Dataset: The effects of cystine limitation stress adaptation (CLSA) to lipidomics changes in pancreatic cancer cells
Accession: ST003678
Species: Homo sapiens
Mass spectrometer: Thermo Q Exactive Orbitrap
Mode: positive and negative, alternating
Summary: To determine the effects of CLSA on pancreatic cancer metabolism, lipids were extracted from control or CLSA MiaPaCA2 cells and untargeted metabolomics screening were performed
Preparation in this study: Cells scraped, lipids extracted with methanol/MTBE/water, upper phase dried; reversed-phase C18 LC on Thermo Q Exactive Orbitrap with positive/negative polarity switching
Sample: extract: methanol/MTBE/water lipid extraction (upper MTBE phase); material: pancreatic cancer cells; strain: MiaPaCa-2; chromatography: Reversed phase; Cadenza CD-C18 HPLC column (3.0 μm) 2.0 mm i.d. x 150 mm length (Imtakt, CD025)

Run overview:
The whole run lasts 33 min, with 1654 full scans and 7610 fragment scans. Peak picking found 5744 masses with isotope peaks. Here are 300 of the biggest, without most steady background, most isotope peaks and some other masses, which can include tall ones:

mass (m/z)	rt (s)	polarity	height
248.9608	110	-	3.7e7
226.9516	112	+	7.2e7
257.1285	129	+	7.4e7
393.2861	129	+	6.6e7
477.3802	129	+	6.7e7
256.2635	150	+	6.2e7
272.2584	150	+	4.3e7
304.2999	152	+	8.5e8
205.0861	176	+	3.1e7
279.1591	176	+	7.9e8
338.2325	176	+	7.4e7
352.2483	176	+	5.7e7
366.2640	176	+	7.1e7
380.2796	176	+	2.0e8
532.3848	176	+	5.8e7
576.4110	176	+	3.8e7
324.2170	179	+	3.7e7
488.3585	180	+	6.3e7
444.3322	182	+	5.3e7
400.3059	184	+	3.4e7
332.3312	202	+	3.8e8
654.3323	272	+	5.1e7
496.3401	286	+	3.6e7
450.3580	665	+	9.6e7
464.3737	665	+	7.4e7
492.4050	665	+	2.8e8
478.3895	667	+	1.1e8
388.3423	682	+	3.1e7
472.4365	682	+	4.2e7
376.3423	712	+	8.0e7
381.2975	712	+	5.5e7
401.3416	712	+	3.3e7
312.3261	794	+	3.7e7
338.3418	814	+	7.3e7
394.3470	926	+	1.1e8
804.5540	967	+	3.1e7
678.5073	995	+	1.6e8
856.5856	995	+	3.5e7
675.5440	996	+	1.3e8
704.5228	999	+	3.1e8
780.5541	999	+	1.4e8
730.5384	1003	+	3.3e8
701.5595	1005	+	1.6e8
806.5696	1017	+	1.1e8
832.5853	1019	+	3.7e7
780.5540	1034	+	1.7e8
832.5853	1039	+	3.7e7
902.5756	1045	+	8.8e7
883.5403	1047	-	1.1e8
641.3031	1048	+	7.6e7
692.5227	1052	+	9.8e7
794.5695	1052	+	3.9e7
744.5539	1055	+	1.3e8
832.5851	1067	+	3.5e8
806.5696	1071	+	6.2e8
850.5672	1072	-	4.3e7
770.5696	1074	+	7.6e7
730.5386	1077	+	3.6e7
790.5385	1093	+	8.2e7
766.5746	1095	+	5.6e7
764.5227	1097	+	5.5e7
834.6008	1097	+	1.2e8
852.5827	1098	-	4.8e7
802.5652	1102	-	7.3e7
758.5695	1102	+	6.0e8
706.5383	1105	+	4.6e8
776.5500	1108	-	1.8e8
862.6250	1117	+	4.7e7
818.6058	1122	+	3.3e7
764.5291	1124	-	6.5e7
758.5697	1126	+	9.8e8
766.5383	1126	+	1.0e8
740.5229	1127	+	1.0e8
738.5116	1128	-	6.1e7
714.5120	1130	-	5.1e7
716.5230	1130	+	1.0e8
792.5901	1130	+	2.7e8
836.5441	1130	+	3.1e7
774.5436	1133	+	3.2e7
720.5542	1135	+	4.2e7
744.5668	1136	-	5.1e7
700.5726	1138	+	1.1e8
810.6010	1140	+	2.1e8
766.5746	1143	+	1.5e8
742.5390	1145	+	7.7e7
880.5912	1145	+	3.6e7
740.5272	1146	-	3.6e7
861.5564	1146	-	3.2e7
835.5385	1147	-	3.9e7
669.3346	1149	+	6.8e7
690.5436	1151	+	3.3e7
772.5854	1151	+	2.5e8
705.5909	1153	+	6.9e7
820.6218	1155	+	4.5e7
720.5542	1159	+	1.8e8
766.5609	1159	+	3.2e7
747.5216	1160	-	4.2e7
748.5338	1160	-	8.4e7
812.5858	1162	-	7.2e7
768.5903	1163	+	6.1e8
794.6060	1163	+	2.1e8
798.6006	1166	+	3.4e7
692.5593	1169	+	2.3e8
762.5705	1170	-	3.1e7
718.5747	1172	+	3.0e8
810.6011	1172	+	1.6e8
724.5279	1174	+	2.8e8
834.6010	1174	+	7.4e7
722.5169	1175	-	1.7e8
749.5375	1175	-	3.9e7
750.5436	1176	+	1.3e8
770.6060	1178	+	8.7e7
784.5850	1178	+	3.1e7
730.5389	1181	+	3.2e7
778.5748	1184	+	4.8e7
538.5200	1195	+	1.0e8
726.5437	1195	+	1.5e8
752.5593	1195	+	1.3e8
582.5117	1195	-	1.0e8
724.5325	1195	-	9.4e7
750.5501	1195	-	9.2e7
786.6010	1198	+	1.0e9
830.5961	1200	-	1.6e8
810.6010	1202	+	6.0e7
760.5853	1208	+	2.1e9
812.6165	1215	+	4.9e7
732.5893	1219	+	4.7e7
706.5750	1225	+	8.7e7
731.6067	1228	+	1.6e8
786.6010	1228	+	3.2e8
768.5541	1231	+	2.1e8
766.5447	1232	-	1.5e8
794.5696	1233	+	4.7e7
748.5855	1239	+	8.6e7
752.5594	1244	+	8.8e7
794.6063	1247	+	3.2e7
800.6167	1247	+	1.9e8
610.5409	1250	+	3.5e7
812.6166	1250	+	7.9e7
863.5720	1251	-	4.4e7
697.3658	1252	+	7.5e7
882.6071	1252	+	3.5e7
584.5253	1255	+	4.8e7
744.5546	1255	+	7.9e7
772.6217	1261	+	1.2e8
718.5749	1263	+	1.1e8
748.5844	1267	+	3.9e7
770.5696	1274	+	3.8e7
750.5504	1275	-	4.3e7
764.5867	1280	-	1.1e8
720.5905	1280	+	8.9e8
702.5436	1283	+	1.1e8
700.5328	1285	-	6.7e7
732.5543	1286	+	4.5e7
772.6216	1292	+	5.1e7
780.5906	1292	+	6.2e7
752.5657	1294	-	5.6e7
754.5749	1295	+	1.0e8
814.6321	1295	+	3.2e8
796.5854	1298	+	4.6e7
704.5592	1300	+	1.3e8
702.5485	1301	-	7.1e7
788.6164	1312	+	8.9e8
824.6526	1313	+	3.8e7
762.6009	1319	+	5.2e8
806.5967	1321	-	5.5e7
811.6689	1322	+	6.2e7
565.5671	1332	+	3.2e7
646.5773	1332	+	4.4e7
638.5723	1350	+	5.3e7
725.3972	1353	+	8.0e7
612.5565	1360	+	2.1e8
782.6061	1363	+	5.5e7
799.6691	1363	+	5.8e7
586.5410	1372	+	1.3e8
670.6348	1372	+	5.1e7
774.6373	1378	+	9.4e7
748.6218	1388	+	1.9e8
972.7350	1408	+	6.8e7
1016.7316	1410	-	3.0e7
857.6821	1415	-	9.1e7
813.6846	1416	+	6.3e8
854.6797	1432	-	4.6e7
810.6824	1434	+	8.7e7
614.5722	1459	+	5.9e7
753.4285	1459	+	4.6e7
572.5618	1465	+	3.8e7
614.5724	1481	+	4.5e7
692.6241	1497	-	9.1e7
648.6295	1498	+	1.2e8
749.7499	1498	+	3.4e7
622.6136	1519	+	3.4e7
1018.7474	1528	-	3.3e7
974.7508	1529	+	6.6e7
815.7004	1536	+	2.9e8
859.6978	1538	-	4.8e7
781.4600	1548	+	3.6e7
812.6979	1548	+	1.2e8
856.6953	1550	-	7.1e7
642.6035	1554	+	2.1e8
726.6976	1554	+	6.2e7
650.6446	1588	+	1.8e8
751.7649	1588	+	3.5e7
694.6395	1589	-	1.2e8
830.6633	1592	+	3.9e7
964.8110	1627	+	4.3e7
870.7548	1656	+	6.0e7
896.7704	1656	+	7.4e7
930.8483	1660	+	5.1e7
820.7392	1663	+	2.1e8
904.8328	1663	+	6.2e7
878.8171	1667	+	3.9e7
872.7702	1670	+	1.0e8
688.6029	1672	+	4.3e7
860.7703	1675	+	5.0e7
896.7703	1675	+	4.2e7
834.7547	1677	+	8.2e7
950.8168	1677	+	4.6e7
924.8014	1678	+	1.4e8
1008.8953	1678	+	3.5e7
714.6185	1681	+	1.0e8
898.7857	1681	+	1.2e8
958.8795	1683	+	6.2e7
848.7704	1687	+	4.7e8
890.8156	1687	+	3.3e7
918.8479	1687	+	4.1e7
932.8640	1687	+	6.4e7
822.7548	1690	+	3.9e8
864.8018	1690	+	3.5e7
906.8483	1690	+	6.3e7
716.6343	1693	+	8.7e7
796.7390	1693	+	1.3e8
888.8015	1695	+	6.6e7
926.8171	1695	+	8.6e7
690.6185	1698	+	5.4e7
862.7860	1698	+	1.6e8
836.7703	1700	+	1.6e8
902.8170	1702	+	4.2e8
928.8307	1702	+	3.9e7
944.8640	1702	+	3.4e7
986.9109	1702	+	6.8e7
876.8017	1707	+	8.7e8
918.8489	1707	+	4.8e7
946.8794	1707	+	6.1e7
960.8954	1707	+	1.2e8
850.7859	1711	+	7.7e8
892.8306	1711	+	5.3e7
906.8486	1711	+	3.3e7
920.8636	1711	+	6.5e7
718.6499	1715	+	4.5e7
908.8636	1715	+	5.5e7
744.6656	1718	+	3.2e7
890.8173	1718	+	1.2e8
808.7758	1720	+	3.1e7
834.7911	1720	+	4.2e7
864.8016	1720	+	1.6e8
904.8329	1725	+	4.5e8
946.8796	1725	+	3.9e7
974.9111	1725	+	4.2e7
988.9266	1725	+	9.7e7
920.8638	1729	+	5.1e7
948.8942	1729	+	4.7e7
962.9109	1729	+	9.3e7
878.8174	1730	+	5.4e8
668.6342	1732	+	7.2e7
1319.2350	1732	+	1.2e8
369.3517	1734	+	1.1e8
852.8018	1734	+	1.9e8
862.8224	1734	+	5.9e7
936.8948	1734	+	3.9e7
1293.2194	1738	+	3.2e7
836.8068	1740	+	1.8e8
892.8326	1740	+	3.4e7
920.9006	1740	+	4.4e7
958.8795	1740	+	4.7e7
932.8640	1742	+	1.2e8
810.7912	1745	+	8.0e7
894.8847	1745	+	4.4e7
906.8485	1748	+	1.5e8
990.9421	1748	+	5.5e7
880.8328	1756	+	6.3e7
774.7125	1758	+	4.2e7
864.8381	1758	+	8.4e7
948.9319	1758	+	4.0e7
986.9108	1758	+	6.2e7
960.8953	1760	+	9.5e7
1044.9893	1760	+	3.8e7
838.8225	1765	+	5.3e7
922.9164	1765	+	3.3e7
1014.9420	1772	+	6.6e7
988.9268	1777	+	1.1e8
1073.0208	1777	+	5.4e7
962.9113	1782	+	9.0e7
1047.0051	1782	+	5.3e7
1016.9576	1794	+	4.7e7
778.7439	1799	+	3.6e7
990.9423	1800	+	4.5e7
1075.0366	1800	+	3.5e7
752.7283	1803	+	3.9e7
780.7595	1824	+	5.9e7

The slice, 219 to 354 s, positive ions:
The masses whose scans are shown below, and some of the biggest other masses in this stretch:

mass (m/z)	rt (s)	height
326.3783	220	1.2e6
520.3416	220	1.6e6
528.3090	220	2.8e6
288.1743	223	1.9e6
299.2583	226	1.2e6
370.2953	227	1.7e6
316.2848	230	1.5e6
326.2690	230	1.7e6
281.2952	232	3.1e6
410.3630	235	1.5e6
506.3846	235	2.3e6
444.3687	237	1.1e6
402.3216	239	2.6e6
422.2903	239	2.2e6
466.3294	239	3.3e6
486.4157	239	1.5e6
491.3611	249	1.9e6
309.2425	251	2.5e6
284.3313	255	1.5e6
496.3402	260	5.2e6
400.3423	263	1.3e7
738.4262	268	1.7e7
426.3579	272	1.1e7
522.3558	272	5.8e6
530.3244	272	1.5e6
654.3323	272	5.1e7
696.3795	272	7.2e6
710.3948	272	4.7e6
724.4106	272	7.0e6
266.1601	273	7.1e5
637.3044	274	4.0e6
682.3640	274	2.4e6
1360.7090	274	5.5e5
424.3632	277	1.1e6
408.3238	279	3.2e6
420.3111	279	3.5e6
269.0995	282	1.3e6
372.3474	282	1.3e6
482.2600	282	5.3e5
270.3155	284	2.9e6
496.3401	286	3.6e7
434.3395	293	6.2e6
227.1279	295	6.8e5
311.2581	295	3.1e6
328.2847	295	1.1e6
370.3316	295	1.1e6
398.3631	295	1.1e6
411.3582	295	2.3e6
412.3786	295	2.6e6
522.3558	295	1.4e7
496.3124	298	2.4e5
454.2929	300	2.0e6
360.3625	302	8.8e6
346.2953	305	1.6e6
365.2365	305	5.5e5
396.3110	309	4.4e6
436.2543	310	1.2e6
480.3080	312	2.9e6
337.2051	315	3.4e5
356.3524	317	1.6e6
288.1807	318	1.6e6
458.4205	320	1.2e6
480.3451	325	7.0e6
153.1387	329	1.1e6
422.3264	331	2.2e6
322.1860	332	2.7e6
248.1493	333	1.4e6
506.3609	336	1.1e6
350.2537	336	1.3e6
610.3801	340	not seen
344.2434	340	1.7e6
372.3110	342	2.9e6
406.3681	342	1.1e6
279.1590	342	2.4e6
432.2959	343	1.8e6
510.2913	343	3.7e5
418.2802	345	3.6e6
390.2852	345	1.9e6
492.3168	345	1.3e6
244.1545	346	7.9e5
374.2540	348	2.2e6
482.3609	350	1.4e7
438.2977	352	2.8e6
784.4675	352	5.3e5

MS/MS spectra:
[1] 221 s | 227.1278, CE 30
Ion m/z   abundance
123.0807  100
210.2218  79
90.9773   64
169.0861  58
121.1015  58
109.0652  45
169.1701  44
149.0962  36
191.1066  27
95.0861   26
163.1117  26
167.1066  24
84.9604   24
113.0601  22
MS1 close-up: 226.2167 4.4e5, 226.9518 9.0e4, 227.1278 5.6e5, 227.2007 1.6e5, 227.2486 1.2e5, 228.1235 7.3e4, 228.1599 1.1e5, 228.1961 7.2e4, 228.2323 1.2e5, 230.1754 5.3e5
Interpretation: Precursor loses 2 H2O to 191.1066, C2H4O2 to 167.1066, CH2O2 + H2O to 163.1117, C5H8O4 to 95.0861. Small ions: 149.0962 C10H13O+, 123.0807 C8H11O+, 121.1015 C9H13+, 109.0652 C7H9O+, 95.0861 C7H11+. No formula scored well. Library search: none.

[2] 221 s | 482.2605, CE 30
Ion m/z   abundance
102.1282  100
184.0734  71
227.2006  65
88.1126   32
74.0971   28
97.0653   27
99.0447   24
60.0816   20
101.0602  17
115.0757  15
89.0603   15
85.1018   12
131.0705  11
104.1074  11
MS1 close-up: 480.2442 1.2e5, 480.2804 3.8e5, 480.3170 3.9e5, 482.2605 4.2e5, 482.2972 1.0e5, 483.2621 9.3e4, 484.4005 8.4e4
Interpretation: Small ions: 102.1282 C6H16N+, 99.0447 C5H7O2+, 97.0653 C6H9O+, 88.1126 C5H14N+, 74.0971 C4H12N+. No formula scored well. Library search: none.

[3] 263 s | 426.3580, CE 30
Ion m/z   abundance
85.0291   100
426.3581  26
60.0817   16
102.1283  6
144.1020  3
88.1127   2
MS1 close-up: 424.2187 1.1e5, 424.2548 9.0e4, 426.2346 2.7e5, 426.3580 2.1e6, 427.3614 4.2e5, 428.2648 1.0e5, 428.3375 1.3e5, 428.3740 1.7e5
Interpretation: The ion is C25H48NO4+. Likely class: Fatty Acyls.

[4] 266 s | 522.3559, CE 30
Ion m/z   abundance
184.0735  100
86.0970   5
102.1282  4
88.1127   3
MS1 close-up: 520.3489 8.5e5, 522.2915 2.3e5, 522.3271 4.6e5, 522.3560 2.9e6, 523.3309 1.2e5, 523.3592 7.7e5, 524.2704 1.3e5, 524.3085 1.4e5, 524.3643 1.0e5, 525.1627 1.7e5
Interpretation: The ion is C26H53NO7P+.

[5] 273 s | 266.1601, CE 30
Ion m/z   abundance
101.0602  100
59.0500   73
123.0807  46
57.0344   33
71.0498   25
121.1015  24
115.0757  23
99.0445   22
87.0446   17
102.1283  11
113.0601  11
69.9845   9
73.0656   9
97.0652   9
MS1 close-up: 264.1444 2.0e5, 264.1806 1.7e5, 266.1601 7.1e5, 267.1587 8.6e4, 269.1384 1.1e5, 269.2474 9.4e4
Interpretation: Ion C11H24NO6+, likely [M+NH4]+ of C11H20O6; structure open.

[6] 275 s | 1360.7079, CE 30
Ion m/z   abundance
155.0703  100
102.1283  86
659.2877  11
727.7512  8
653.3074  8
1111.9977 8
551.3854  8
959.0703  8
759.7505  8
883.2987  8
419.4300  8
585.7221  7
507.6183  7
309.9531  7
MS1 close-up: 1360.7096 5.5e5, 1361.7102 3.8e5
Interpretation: Small ions: 155.0703 C8H11O3+, 102.1283 C6H16N+. No formula scored well. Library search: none.

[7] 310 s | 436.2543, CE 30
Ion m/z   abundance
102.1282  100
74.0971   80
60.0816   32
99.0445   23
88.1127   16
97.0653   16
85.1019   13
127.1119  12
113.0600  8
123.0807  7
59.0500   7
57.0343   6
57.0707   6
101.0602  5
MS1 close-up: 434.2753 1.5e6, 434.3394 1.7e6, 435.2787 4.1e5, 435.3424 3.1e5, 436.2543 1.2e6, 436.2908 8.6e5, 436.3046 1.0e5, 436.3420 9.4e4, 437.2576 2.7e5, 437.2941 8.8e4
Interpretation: Best ion formula, uncertain: C20H38NO9+. This spectrum alone may not be enough to confirm it.

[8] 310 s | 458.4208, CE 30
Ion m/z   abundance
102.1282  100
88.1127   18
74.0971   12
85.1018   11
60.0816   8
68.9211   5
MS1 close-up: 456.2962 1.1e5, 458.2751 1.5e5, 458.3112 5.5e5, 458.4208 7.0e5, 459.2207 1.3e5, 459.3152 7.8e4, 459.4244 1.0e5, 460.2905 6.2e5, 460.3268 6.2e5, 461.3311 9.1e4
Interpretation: Best ion formula, uncertain: C27H56NO4+. The spectrum may be mixed.

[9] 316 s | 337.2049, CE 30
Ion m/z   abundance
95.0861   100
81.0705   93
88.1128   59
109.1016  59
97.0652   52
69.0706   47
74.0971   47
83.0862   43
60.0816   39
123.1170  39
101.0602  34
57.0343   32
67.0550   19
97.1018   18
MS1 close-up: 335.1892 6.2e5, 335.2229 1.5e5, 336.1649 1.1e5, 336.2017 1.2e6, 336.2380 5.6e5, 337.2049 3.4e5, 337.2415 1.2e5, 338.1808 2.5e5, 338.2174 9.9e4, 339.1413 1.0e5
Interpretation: Small ions: 109.1016 C8H13+, 97.0652 C6H9O+, 95.0861 C7H11+, 88.1128 C5H14N+, 81.0705 C6H9+. No formula scored well. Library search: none.

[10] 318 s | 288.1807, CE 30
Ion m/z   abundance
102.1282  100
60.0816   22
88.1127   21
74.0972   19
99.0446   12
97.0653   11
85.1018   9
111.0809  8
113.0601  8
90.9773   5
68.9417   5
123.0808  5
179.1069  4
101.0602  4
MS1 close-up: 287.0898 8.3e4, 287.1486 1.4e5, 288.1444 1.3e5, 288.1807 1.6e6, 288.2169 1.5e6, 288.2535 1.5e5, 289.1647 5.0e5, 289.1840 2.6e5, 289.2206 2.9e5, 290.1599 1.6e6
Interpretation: Best ion formula, uncertain: C14H26NO5+. The spectrum may be mixed.

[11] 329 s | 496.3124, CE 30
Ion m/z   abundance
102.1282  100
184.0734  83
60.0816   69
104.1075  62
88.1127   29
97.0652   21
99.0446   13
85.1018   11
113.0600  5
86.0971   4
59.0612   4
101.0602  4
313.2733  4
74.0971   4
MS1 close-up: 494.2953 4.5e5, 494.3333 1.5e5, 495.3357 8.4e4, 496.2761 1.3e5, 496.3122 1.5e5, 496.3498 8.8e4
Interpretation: Small ions: 104.1075 C5H14NO+, 102.1282 C6H16N+, 99.0446 C5H7O2+, 97.0652 C6H9O+, 88.1127 C5H14N+. Often a marker: 104.1075 (choline); isomers are possible. No formula scored well. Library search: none. The spectrum may be mixed.

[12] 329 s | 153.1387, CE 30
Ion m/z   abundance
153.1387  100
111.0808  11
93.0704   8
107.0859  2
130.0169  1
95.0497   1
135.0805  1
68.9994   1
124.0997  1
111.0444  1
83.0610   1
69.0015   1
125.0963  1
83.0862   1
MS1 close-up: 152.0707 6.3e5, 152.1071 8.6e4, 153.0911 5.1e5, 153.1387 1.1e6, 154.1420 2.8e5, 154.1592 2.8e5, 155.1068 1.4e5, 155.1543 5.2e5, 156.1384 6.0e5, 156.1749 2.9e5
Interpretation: Best ion formula, uncertain: C9H17N2+.

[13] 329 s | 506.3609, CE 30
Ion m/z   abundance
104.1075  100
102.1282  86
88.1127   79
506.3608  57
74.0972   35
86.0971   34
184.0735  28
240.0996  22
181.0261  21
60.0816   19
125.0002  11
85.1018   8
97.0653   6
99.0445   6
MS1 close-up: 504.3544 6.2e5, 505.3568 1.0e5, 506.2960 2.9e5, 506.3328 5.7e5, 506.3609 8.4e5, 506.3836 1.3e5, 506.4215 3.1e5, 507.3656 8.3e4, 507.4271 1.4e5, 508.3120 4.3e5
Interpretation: Ion C26H53NO6P+, likely [M+H]+ of C26H52NO6P; structure open. The spectrum may be mixed.

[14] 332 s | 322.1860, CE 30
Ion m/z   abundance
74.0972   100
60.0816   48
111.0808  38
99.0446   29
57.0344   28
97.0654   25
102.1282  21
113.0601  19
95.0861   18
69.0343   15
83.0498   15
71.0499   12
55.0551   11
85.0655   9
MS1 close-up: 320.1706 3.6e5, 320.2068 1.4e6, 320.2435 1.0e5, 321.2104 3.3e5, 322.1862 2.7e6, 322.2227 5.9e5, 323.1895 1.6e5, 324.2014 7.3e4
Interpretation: Best ion formula, uncertain: C14H28NO7+.

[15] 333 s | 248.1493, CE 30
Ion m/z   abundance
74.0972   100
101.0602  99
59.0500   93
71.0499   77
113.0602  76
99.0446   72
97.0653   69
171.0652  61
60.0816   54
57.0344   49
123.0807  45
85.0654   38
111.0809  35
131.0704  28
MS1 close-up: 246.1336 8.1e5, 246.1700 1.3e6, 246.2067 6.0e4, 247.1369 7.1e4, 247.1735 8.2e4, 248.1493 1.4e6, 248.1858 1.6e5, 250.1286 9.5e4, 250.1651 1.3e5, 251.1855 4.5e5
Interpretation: Best ion formula, uncertain: C11H22NO5+.

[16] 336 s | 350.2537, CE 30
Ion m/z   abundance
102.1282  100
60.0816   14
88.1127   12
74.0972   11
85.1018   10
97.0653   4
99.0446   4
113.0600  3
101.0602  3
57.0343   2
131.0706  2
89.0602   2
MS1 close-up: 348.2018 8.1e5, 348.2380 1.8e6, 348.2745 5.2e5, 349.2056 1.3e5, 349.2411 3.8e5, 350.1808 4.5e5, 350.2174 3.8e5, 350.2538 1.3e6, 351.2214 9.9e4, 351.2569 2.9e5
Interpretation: Best ion formula, uncertain: C17H36NO6+.

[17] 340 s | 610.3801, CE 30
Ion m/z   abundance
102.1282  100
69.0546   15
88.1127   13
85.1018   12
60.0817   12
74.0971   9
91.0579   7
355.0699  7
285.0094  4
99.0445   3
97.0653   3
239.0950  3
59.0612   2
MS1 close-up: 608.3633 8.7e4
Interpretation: Small ions: 102.1282 C6H16N+, 88.1127 C5H14N+, 85.1018 C6H13+, 74.0971 C4H12N+. Tentative formulas, best first: C29H56NO12+ 0.49. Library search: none.

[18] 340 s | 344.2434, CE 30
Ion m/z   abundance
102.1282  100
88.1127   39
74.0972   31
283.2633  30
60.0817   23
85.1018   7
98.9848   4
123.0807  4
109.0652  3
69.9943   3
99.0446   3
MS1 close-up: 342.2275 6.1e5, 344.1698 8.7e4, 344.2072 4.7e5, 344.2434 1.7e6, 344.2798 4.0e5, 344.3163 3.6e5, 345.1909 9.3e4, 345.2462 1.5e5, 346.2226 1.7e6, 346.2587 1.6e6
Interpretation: Best ion formula, uncertain: C18H34NO5+.

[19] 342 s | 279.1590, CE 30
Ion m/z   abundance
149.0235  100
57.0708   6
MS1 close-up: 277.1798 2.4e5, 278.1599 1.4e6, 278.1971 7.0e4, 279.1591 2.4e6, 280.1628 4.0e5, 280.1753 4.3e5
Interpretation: Ion C16H23O4+, likely [M+H]+ of C16H22O4; structure open.

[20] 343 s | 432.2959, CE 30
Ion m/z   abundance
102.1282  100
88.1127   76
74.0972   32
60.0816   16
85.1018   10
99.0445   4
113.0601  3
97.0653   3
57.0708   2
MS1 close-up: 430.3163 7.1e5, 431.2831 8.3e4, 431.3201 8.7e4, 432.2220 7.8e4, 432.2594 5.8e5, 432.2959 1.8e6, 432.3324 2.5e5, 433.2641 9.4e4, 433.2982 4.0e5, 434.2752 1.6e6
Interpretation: Best ion formula, uncertain: C22H42NO7+.

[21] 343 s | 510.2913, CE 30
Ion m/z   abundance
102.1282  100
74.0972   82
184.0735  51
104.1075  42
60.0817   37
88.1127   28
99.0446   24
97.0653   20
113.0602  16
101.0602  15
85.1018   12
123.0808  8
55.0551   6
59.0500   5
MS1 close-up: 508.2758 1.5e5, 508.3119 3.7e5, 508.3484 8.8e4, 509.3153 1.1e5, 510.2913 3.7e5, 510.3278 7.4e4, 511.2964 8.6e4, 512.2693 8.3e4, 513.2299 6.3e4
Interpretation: Small ions: 104.1075 C5H14NO+, 102.1282 C6H16N+, 99.0446 C5H7O2+, 88.1127 C5H14N+, 74.0972 C4H12N+. Often a marker: 104.1075 (choline); isomers are possible. No formula scored well. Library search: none.

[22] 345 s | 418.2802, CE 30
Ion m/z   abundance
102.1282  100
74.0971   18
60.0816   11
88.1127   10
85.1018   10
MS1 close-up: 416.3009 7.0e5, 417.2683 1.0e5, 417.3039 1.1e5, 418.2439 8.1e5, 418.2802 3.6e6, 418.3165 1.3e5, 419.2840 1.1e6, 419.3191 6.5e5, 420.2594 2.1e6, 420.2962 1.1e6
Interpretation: Small ions: 102.1282 C6H16N+, 88.1127 C5H14N+, 85.1018 C6H13+, 74.0971 C4H12N+. Tentative formulas, best first: C21H40NO7+ 0.88. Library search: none.

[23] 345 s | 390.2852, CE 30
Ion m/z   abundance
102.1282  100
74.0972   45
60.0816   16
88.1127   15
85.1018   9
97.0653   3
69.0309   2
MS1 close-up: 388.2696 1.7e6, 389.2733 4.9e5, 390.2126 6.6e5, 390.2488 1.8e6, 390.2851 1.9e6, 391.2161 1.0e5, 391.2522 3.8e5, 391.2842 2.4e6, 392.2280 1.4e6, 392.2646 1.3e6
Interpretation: Small ions: 102.1282 C6H16N+, 88.1127 C5H14N+, 85.1018 C6H13+, 74.0972 C4H12N+. Tentative formulas, best first: C20H40NO6+ 0.88. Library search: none. The spectrum may be mixed.

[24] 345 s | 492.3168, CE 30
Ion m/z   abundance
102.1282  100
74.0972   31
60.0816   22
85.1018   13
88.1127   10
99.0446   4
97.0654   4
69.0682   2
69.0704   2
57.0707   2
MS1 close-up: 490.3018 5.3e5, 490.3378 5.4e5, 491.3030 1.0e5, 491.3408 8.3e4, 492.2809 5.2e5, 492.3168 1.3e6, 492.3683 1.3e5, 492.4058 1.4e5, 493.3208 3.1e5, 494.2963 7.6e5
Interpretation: Small ions: 102.1282 C6H16N+, 88.1127 C5H14N+, 85.1018 C6H13+, 74.0972 C4H12N+. Tentative formulas, best first: C24H46NO9+ 0.82. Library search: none.

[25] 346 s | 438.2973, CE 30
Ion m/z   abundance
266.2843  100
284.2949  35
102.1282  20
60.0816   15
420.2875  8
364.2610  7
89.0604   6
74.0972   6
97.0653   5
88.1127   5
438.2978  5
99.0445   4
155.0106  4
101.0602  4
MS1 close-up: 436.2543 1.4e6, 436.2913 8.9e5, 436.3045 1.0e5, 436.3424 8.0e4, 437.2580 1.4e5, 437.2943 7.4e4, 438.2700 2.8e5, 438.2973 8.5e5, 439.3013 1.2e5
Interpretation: Tentative: LPE O-16:1 (C21H44NO6P, [M+H]+). Double-bond position and branching are not determined.

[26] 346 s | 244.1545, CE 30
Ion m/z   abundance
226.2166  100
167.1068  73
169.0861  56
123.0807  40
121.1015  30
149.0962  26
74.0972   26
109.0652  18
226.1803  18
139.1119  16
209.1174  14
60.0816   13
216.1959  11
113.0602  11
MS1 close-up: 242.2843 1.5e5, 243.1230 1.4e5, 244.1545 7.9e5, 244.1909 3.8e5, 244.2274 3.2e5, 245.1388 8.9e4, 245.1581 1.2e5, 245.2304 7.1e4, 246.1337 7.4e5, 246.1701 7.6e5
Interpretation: Precursor loses H2O + NH3 to 209.1174. The ion is C12H22NO4+.

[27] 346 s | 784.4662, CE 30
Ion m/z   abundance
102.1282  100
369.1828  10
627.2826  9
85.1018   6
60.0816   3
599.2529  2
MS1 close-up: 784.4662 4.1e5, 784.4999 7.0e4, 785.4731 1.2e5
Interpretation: Small ions: 102.1282 C6H16N+, 85.1018 C6H13+. No formula scored well. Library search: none.

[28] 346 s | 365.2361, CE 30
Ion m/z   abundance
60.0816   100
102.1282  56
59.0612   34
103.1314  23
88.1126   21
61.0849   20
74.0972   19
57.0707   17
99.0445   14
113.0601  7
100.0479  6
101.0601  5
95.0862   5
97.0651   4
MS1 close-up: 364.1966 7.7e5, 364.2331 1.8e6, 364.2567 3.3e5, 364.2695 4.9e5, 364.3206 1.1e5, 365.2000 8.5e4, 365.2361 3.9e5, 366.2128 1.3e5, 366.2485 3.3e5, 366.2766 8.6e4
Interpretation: Best ion formula, uncertain: C17H34NO7+. What was isolated is the M+1 isotope of that ion.

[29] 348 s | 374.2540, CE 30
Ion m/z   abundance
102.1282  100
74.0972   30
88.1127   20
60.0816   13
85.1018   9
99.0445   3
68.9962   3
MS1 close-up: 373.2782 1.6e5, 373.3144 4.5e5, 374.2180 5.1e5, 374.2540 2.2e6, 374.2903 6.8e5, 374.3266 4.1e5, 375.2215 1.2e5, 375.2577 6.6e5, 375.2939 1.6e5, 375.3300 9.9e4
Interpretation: Best ion formula, uncertain: C19H36NO6+.

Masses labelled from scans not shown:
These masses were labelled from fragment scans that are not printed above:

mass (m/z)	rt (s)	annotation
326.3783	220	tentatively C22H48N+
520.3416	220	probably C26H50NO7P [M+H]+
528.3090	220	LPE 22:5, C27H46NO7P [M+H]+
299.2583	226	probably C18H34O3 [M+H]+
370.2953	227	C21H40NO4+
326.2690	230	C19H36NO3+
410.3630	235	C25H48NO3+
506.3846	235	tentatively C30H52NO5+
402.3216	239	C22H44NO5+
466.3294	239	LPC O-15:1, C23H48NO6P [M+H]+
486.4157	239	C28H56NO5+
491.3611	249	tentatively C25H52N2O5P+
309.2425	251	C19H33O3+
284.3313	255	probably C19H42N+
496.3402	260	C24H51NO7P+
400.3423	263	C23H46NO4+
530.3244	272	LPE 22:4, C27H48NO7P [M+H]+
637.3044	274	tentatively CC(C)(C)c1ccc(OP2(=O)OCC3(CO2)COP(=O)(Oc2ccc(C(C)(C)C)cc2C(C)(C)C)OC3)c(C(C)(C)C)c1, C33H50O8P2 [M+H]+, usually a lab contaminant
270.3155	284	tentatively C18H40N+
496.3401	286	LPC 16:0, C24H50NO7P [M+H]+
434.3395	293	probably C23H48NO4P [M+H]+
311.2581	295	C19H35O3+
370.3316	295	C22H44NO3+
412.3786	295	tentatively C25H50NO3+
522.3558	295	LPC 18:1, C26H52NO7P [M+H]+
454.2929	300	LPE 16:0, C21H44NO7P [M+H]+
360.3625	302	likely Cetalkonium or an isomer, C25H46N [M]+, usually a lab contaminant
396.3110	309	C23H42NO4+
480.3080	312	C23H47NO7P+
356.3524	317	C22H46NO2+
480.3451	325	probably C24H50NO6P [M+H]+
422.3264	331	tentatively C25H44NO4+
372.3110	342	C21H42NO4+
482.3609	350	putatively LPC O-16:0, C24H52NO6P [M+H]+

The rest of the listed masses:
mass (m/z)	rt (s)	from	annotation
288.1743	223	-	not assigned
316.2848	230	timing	probably [M+NH4]+ of the molecule that gives 299.2583 (C18H34O3)
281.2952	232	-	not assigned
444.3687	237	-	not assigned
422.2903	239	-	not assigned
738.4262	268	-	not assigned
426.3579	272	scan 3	C25H48NO4+
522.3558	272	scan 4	C26H53NO7P+
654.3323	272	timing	probably [M+NH4]+ of the molecule that gives 637.3044 (C33H50O8P2), usually a lab contaminant
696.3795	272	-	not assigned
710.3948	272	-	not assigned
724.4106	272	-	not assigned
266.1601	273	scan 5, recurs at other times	probably C11H20O6 [M+NH4]+ (perhaps background, or a peak's tail)
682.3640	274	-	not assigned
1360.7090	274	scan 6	not assigned
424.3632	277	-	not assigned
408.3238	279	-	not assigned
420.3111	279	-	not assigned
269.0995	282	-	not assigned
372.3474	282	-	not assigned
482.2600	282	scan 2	not assigned
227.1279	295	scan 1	not assigned
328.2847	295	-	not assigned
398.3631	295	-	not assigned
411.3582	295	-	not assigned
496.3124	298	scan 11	not assigned
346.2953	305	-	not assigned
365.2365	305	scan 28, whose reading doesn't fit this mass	not assigned
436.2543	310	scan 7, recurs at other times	tentatively C20H38NO9+ (perhaps background, or a peak's tail)
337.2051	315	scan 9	not assigned
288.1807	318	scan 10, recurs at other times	tentatively C14H26NO5+ (the spectrum may be mixed) (perhaps background, or a peak's tail)
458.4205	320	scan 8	tentatively C27H56NO4+ (the spectrum may be mixed)
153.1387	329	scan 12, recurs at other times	tentatively C9H17N2+ (perhaps background, or a peak's tail)
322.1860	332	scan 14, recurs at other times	tentatively C14H28NO7+ (perhaps background, or a peak's tail)
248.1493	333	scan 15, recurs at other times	tentatively C11H22NO5+ (perhaps background, or a peak's tail)
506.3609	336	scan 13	probably C26H52NO6P [M+H]+ (the spectrum may be mixed)
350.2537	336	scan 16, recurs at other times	tentatively C17H36NO6+ (perhaps background, or a peak's tail)
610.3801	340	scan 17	not assigned
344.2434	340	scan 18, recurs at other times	tentatively C18H34NO5+ (perhaps background, or a peak's tail)
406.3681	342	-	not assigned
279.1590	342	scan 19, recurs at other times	probably C16H22O4 [M+H]+ (perhaps background, or a peak's tail)
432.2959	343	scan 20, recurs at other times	tentatively C22H42NO7+ (perhaps background, or a peak's tail)
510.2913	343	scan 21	not assigned
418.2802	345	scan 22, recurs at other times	not assigned (perhaps background, or a peak's tail)
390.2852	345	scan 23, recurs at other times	not assigned (perhaps background, or a peak's tail)
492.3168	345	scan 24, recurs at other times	not assigned (perhaps background, or a peak's tail)
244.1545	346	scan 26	C12H22NO4+
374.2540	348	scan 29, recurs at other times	tentatively C19H36NO6+ (perhaps background, or a peak's tail)
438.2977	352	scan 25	tentatively LPE O-16:1 or an isomer, C21H44NO6P [M+H]+
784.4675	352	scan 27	not assigned

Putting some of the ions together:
- At 226 s, 2 masses probably come from one molecule, C18H34O3: 299.2583 [M+H]+ and 316.2848 [M+NH4]+.
- At 274 s, 2 masses probably come from one molecule, tentatively CC(C)(C)c1ccc(OP2(=O)OCC3(CO2)COP(=O)(Oc2ccc(C(C)(C)C)cc2C(C)(C)C)OC3)c(C(C)(C)C)c1 (C33H50O8P2), usually a lab contaminant: 637.3044 [M+H]+ and 654.3323 [M+NH4]+.